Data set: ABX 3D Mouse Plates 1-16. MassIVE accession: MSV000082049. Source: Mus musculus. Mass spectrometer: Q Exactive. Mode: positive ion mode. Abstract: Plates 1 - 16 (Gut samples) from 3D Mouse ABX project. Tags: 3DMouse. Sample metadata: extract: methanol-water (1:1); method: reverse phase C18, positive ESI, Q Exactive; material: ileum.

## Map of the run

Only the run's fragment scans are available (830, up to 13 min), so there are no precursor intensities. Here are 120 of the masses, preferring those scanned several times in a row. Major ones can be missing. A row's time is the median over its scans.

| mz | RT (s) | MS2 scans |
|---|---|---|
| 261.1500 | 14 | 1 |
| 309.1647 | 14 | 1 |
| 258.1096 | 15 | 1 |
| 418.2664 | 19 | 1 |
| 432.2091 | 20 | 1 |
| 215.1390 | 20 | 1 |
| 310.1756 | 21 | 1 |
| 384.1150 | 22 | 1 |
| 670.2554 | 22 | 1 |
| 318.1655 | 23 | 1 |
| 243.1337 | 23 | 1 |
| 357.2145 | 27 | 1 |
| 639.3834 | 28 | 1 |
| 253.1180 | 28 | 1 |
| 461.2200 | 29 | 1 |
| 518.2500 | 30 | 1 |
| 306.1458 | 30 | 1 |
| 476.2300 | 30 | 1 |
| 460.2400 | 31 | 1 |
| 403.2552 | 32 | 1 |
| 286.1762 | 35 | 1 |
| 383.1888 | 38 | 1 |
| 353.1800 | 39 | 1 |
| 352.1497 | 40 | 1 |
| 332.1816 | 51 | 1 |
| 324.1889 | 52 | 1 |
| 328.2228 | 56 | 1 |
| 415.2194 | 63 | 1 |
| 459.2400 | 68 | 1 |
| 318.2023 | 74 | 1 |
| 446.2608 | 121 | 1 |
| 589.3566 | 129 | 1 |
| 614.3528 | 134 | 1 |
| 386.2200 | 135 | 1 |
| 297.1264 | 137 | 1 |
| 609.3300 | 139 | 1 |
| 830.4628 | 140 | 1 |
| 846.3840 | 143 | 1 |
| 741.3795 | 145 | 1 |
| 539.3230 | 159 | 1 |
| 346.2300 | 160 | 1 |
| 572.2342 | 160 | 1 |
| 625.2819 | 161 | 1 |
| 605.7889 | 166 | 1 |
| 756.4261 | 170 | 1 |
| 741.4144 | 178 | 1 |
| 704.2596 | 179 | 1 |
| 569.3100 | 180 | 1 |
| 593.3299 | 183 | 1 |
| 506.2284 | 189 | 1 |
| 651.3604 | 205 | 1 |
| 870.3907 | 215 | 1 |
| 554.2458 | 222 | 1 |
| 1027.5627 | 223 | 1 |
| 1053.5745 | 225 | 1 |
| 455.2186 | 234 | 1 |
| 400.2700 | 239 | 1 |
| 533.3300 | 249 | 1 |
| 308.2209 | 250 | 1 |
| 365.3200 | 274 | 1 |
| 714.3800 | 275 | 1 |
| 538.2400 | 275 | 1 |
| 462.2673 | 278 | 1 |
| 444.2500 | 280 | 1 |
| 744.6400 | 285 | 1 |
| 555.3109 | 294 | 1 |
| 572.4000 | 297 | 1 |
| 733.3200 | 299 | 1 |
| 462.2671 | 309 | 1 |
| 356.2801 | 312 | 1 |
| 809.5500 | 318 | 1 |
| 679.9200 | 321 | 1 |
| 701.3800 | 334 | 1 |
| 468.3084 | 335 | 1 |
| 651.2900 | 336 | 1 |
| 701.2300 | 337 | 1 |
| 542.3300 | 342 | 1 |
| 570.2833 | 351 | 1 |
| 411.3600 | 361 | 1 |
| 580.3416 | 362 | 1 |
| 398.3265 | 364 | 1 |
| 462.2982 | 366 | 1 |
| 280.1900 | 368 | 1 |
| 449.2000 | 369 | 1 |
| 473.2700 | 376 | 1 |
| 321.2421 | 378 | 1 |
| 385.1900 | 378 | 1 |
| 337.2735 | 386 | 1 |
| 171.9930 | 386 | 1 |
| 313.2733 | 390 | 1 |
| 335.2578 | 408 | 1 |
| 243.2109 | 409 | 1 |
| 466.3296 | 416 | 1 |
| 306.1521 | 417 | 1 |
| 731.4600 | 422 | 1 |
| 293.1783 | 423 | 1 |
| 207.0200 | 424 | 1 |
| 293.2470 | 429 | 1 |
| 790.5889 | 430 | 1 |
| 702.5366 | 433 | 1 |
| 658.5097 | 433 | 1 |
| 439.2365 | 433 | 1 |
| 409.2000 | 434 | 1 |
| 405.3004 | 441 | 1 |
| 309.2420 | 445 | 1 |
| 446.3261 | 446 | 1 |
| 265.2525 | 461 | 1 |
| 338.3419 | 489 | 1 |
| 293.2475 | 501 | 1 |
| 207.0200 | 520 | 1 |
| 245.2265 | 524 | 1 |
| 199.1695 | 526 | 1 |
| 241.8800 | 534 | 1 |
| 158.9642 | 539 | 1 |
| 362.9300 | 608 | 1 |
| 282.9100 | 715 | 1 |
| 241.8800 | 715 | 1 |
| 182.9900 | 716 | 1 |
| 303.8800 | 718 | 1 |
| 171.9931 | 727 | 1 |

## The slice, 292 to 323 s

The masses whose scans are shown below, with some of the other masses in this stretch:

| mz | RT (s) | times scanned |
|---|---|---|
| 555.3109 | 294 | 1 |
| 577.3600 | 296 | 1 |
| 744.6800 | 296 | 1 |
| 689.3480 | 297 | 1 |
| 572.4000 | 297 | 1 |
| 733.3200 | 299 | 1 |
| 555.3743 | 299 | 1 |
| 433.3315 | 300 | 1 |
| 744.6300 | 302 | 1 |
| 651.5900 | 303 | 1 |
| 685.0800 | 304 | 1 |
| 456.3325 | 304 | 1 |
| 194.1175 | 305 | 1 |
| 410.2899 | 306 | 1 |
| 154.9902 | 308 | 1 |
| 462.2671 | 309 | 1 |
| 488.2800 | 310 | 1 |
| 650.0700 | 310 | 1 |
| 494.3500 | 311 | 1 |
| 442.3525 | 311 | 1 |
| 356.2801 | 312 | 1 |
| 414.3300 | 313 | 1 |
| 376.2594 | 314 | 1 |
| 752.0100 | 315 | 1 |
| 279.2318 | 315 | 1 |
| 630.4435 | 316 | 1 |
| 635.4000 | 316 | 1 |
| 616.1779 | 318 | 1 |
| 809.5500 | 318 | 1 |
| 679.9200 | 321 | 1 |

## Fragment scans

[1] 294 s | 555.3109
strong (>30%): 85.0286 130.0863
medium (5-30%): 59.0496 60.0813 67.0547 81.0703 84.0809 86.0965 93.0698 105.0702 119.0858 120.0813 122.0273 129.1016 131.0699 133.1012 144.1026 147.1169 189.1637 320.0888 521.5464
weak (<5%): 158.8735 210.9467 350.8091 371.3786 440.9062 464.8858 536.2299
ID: Low-mass fragments fit 147.1169 C11H15+, 144.1026 C7H14NO2+, 133.1012 C10H13+, 130.0863 C6H12NO2+, 120.0813 C8H10N+, 119.0858 C9H11+, 105.0702 C8H9+, 93.0698 C7H9+, 86.0965 C5H12N+, 85.0286 C4H5O2+, 84.0809 C5H10N+, 81.0703 C6H9+, 67.0547 C5H7+, 60.0813 C3H10N+, 59.0496 C3H7O+. Often a marker: 86.0965 (leucine or isoleucine immonium), 85.0286 (the acylcarnitine marker); isomers are possible.

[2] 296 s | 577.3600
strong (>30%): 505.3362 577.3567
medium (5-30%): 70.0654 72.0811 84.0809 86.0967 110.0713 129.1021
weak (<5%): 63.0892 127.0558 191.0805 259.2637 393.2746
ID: Low-mass fragments fit 110.0713 C5H8N3+, 86.0967 C5H12N+, 84.0809 C5H10N+, 72.0811 C4H10N+, 70.0654 C4H8N+. Often a marker: 86.0967 (leucine or isoleucine immonium); isomers are possible.

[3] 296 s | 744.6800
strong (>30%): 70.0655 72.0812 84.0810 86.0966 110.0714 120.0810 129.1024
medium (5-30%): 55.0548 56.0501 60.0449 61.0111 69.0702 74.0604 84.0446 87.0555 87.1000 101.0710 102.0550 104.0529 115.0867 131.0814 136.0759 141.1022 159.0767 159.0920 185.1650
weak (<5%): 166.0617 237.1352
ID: Formula candidates: C43H90N3O6+, score 0.25. Low-mass fragments fit 159.0920 C10H11N2+, 159.0767 C6H11N2O3+, 141.1022 C7H13N2O+, 136.0759 C8H10NO+, 131.0814 C5H11N2O2+, 129.1024 C6H13N2O+, 120.0810 C8H10N+, 115.0867 C5H11N2O+, 110.0714 C5H8N3+, 102.0550 C4H8NO2+, 101.0710 C4H9N2O+, 87.0555 C3H7N2O+, 86.0966 C5H12N+, 84.0810 C5H10N+, 84.0446 C4H6NO+, 74.0604 C3H8NO+, 72.0812 C4H10N+, 70.0655 C4H8N+, 69.0702 C5H9+, 60.0449 C2H6NO+, 56.0501 C3H6N+, 55.0548 C4H7+. Often a marker: 136.0759 (tyrosine immonium), 120.0810 (phenylalanine immonium), 110.0714 (histidine immonium); isomers are possible.

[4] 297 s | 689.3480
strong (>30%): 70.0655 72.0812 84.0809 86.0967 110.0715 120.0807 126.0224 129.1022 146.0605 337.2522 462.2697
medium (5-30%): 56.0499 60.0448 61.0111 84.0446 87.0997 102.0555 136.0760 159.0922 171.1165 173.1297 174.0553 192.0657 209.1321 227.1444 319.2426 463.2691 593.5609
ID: Low-mass fragments fit 171.1165 C13H15+, 159.0922 C10H11N2+, 136.0760 C8H10NO+, 129.1022 C6H13N2O+, 120.0807 C8H10N+, 110.0715 C5H8N3+, 102.0555 C4H8NO2+, 86.0967 C5H12N+, 84.0809 C5H10N+, 84.0446 C4H6NO+, 72.0812 C4H10N+, 70.0655 C4H8N+, 60.0448 C2H6NO+, 56.0499 C3H6N+. Often a marker: 136.0760 (tyrosine immonium), 120.0807 (phenylalanine immonium), 110.0715 (histidine immonium); isomers are possible.

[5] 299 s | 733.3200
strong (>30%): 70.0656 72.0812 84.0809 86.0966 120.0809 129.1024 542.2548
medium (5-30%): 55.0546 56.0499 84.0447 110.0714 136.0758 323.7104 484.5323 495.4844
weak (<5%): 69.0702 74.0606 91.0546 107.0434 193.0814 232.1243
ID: Low-mass fragments fit 136.0758 C8H10NO+, 129.1024 C6H13N2O+, 120.0809 C8H10N+, 110.0714 C5H8N3+, 86.0966 C5H12N+, 84.0809 C5H10N+, 84.0447 C4H6NO+, 72.0812 C4H10N+, 70.0656 C4H8N+, 56.0499 C3H6N+, 55.0546 C4H7+. Often a marker: 136.0758 (tyrosine immonium), 120.0809 (phenylalanine immonium), 110.0714 (histidine immonium); isomers are possible.

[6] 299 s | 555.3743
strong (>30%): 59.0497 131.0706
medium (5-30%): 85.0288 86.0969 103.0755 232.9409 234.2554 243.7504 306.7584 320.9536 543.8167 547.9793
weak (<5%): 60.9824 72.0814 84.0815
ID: The ion is C27H55O11+. Another ion of the same compound would help confirm this.
Peak formulas, by exact mass: 59.0497: C3H7O+; 85.0288: C4H5O2+; 103.0755: C5H11O2+; 131.0706: C6H11O3+

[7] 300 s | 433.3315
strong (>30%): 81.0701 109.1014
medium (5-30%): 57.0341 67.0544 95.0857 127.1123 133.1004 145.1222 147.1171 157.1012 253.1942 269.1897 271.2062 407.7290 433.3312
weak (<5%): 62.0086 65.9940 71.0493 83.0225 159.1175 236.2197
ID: The ion is C27H45O4+. Class: Steroids and steroid derivatives.
Peak formulas, by exact mass: 57.0341: C3H5O+; 67.0544: C5H7+; 71.0493: C4H7O+; 81.0701: C6H9+; 95.0857: C7H11+; 109.1014: C8H13+; 127.1123: C8H15O+; 133.1004: C10H13+; 145.1222: C8H17O2+; 147.1171: C11H15+; 157.1012: C12H13+; 159.1175: C12H15+; 271.2062: C19H27O+; 433.3312: C27H45O4+ precursor
Chance of each structure for C27H44O4 [M+H]+: C=C1CCC(O)CC1=CC=C1CCCC2(C)C1CCC2(O)C(C)(O)CCC(O)C(C)C: 0.06; C=C1CCC(O)CC1=CC=C1CCCC2(C)C1CCC2(O)C(C)(O)CC(O)CC(C)C: 0.06; C=C1C(=CC=C2CCCC3(C)C2CCC3C(C)C(O)CCC(C)(C)O)CC(O)CC1O: 0.04; C=C1CCC(O)CC1=CC=C1CCCC2(C)C1CCC2(O)C(C)(O)CCCC(C)(C)O: 0.03; other: 0.81

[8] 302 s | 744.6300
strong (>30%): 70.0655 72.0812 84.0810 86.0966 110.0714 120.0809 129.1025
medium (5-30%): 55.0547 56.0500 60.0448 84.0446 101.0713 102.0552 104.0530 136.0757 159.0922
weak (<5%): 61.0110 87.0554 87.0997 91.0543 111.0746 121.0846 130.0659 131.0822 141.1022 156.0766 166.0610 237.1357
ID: Low-mass fragments fit 159.0922 C10H11N2+, 136.0757 C8H10NO+, 129.1025 C6H13N2O+, 120.0809 C8H10N+, 110.0714 C5H8N3+, 102.0552 C4H8NO2+, 101.0713 C4H9N2O+, 86.0966 C5H12N+, 84.0810 C5H10N+, 84.0446 C4H6NO+, 72.0812 C4H10N+, 70.0655 C4H8N+, 60.0448 C2H6NO+, 56.0500 C3H6N+, 55.0547 C4H7+. Often a marker: 136.0757 (tyrosine immonium), 120.0809 (phenylalanine immonium), 110.0714 (histidine immonium); isomers are possible.

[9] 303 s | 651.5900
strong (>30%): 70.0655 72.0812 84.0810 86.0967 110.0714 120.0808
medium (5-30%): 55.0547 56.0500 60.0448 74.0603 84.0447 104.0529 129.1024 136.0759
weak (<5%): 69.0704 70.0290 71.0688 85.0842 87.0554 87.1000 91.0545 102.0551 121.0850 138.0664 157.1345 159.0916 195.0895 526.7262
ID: Low-mass fragments fit 136.0759 C8H10NO+, 129.1024 C6H13N2O+, 120.0808 C8H10N+, 110.0714 C5H8N3+, 86.0967 C5H12N+, 84.0810 C5H10N+, 84.0447 C4H6NO+, 74.0603 C3H8NO+, 72.0812 C4H10N+, 70.0655 C4H8N+, 60.0448 C2H6NO+, 56.0500 C3H6N+, 55.0547 C4H7+. Often a marker: 136.0759 (tyrosine immonium), 120.0808 (phenylalanine immonium), 110.0714 (histidine immonium); isomers are possible.

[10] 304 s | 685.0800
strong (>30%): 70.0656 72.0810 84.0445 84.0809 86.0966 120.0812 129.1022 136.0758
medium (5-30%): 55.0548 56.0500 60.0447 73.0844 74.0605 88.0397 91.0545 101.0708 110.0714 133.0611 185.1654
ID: Low-mass fragments fit 136.0758 C8H10NO+, 129.1022 C6H13N2O+, 120.0812 C8H10N+, 110.0714 C5H8N3+, 101.0708 C4H9N2O+, 91.0545 C7H7+, 88.0397 C3H6NO2+, 86.0966 C5H12N+, 84.0809 C5H10N+, 84.0445 C4H6NO+, 74.0605 C3H8NO+, 72.0810 C4H10N+, 70.0656 C4H8N+, 60.0447 C2H6NO+, 56.0500 C3H6N+, 55.0548 C4H7+. Often a marker: 136.0758 (tyrosine immonium), 120.0812 (phenylalanine immonium), 110.0714 (histidine immonium); isomers are possible.

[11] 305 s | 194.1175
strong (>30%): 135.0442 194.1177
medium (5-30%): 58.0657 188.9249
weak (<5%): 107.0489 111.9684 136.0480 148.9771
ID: [M]+ of C11H16NO2; best candidate, uncertain: (4-carboxyphenyl)methyl-trimethylazanium, C[N+](C)(C)Cc1ccc(C(=O)O)cc1.
Peak formulas, by exact mass: 58.0657: C3H8N+; 135.0442: C8H7O2+ loss of C3H9N; 194.1177: C11H16NO2+ precursor
Chance of each structure for C11H16NO2 [M]+: (4-carboxyphenyl)methyl-trimethylazanium, C[N+](C)(C)Cc1ccc(C(=O)O)cc1: 0.57; (3-carboxyphenyl)methyl-trimethylazanium, C[N+](C)(C)Cc1cccc(C(=O)O)c1: 0.06; other: 0.37

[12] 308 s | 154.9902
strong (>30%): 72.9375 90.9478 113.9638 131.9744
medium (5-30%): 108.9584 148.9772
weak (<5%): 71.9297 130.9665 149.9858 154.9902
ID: Likely inorganic or metal-containing ion.

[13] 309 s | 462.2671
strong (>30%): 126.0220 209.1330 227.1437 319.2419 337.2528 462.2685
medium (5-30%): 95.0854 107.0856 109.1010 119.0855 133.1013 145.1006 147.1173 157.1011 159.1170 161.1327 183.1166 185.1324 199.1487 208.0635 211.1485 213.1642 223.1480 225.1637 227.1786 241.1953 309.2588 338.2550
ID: Tentative composition C26H40NO4S+.
Peak formulas, by exact mass: 95.0854: C7H11+; 107.0856: C8H11+; 109.1010: C8H13+; 119.0855: C9H11+; 126.0220: C2H8NO3S+; 133.1013: C10H13+; 145.1006: C11H13+; 147.1173: C11H15+; 157.1011: C12H13+; 159.1170: C12H15+; 161.1327: C12H17+; 183.1166: C14H15+; 185.1324: C14H17+; 199.1487: C15H19+; 208.0635: C7H14NO4S+; 209.1330: C16H17+; 211.1485: C16H19+; 213.1642: C16H21+; 223.1480: C17H19+; 225.1637: C17H21+; 227.1437: C16H19O+; 241.1953: C18H25+; 309.2588: C23H33+; 319.2419: C24H31+; 337.2528: C24H33O+; 462.2685: C26H40NO4S+ precursor

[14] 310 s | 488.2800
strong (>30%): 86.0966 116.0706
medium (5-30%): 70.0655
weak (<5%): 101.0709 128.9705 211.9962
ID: The ion is C26H43NNaO4S+. Another ion of the same compound would help confirm this.
Peak formulas, by exact mass: 70.0655: C4H8N+; 86.0966: C5H12N+; 116.0706: C5H10NO2+

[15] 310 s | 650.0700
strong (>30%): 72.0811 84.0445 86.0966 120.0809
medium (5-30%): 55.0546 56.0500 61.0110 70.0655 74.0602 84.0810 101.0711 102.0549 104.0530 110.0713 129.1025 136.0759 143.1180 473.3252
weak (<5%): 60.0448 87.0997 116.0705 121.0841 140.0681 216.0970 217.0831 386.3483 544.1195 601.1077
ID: Low-mass fragments fit 143.1180 C7H15N2O+, 136.0759 C8H10NO+, 129.1025 C6H13N2O+, 120.0809 C8H10N+, 110.0713 C5H8N3+, 102.0549 C4H8NO2+, 101.0711 C4H9N2O+, 86.0966 C5H12N+, 84.0810 C5H10N+, 84.0445 C4H6NO+, 74.0602 C3H8NO+, 72.0811 C4H10N+, 70.0655 C4H8N+, 56.0500 C3H6N+, 55.0546 C4H7+. Often a marker: 136.0759 (tyrosine immonium), 120.0809 (phenylalanine immonium), 110.0713 (histidine immonium); isomers are possible.

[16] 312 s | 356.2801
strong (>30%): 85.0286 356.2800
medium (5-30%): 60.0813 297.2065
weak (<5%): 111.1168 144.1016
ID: CAR 13:1, C20H37NO4, [M+H]+; acylcarnitine by its class-specific fragments.
Peak formulas, by exact mass: 60.0813: C3H10N+; 85.0286: C4H5O2+; 297.2065: C17H29O4+ loss of C3H9N; 356.2800: C20H38NO4+ precursor

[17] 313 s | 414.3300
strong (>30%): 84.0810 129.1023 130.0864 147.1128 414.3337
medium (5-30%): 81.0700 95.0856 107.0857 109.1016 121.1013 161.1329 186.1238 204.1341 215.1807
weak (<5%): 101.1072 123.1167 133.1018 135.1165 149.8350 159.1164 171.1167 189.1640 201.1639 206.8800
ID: Low-mass fragments fit 161.1329 C12H17+, 147.1128 C6H15N2O2+, 130.0864 C6H12NO2+, 129.1023 C6H13N2O+, 121.1013 C9H13+, 109.1016 C8H13+, 107.0857 C8H11+, 95.0856 C7H11+, 84.0810 C5H10N+, 81.0700 C6H9+. Often a marker: 84.0810 (lysine or pipecolate immonium); isomers are possible.

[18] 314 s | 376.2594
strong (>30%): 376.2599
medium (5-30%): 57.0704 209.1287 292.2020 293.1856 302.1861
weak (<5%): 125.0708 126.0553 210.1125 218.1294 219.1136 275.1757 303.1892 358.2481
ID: [M+H]+ of C21H33N3O3, probably CC(C)(C)C(=O)Nc1cc(NC(=O)C(C)(C)C)cc(NC(=O)C(C)(C)C)c1.
Peak formulas, by exact mass: 57.0704: C4H9+; 209.1287: C11H17N2O2+; 210.1125: C11H16NO3+; 218.1294: C12H16N3O+; 275.1757: C16H23N2O2+; 292.2020: C16H26N3O2+ loss of C5H8O; 293.1856: C16H25N2O3+ loss of C5H9N; 302.1861: C17H24N3O2+ loss of C4H10O; 358.2481: C21H32N3O2+ loss of H2O; 376.2599: C21H34N3O3+ precursor
Chance of each structure for C21H33N3O3 [M+H]+: CC(C)(C)C(=O)Nc1cc(NC(=O)C(C)(C)C)cc(NC(=O)C(C)(C)C)c1: 0.76; other: 0.24

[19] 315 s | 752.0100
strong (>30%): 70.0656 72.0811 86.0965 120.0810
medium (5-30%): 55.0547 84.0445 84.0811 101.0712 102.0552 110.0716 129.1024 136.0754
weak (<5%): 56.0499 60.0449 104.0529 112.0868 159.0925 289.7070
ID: Low-mass fragments fit 129.1024 C6H13N2O+, 120.0810 C8H10N+, 110.0716 C5H8N3+, 102.0552 C4H8NO2+, 101.0712 C4H9N2O+, 86.0965 C5H12N+, 84.0811 C5H10N+, 84.0445 C4H6NO+, 72.0811 C4H10N+, 70.0656 C4H8N+, 55.0547 C4H7+. Often a marker: 120.0810 (phenylalanine immonium), 110.0716 (histidine immonium), 86.0965 (leucine or isoleucine immonium); isomers are possible.

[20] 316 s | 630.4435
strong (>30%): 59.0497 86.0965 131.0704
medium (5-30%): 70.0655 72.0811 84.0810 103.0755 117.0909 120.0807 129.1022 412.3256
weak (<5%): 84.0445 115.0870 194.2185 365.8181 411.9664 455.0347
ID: Tentative composition C30H64NO12+.
Peak formulas, by exact mass: 59.0497: C3H7O+; 103.0755: C5H11O2+; 117.0909: C6H13O2+; 131.0704: C6H11O3+

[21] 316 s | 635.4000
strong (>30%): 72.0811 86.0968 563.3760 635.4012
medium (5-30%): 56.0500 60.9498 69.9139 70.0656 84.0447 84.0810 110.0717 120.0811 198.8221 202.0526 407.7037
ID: Low-mass fragments fit 120.0811 C8H10N+, 110.0717 C5H8N3+, 86.0968 C5H12N+, 84.0810 C5H10N+, 84.0447 C4H6NO+, 72.0811 C4H10N+, 70.0656 C4H8N+, 56.0500 C3H6N+. Often a marker: 120.0811 (phenylalanine immonium), 86.0968 (leucine or isoleucine immonium); isomers are possible.

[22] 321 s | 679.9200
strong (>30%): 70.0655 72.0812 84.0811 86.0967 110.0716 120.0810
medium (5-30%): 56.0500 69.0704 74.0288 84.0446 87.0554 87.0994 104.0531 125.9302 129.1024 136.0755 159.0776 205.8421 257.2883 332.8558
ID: Low-mass fragments fit 129.1024 C6H13N2O+, 120.0810 C8H10N+, 110.0716 C5H8N3+, 87.0554 C3H7N2O+, 86.0967 C5H12N+, 84.0811 C5H10N+, 84.0446 C4H6NO+, 72.0812 C4H10N+, 70.0655 C4H8N+, 69.0704 C5H9+, 56.0500 C3H6N+. Often a marker: 120.0810 (phenylalanine immonium), 110.0716 (histidine immonium), 86.0967 (leucine or isoleucine immonium); isomers are possible.

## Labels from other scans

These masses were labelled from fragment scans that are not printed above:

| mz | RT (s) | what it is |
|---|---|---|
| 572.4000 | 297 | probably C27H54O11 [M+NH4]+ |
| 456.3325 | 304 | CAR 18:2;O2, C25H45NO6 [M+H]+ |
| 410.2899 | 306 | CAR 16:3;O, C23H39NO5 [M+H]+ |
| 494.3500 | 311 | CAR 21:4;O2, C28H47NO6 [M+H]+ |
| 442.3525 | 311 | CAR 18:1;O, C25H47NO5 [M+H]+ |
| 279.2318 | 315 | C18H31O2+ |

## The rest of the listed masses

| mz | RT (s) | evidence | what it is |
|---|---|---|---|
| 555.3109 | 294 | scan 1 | unassigned |
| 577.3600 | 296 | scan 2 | unassigned |
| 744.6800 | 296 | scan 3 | unassigned |
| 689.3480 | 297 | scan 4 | unassigned |
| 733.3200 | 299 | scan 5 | unassigned |
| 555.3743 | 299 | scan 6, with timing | probably [M+H]+ of the molecule that gives 572.4000 (C27H54O11) |
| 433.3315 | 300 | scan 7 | C27H45O4+ |
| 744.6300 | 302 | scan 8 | unassigned |
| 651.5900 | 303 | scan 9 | unassigned |
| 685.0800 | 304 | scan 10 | unassigned |
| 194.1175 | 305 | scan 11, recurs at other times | tentatively (4-carboxyphenyl)methyl-trimethylazanium, C11H16NO2 [M]+, usually a lab contaminant (perhaps background, or a peak's tail) |
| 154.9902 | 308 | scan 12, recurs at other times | probably an inorganic or metal-containing ion (perhaps background, or a peak's tail) |
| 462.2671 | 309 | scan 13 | tentatively C26H40NO4S+ |
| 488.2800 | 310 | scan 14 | probably C26H43NNaO4S+ |
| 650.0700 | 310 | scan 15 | unassigned |
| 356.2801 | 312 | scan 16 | CAR 13:1, C20H37NO4 [M+H]+ |
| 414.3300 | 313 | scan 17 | unassigned |
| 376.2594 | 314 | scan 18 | likely CC(C)(C)C(=O)Nc1cc(NC(=O)C(C)(C)C)cc(NC(=O)C(C)(C)C)c1, C21H33N3O3 [M+H]+, usually a lab contaminant |
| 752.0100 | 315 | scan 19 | unassigned |
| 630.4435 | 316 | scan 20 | tentatively C30H64NO12+ |
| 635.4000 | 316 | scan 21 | unassigned |
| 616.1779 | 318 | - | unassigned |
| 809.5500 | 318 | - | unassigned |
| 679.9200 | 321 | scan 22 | unassigned |

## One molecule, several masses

- At 297 s, 2 masses probably come from one molecule, C27H54O11: 572.4000 [M+NH4]+ and 555.3743 [M+H]+.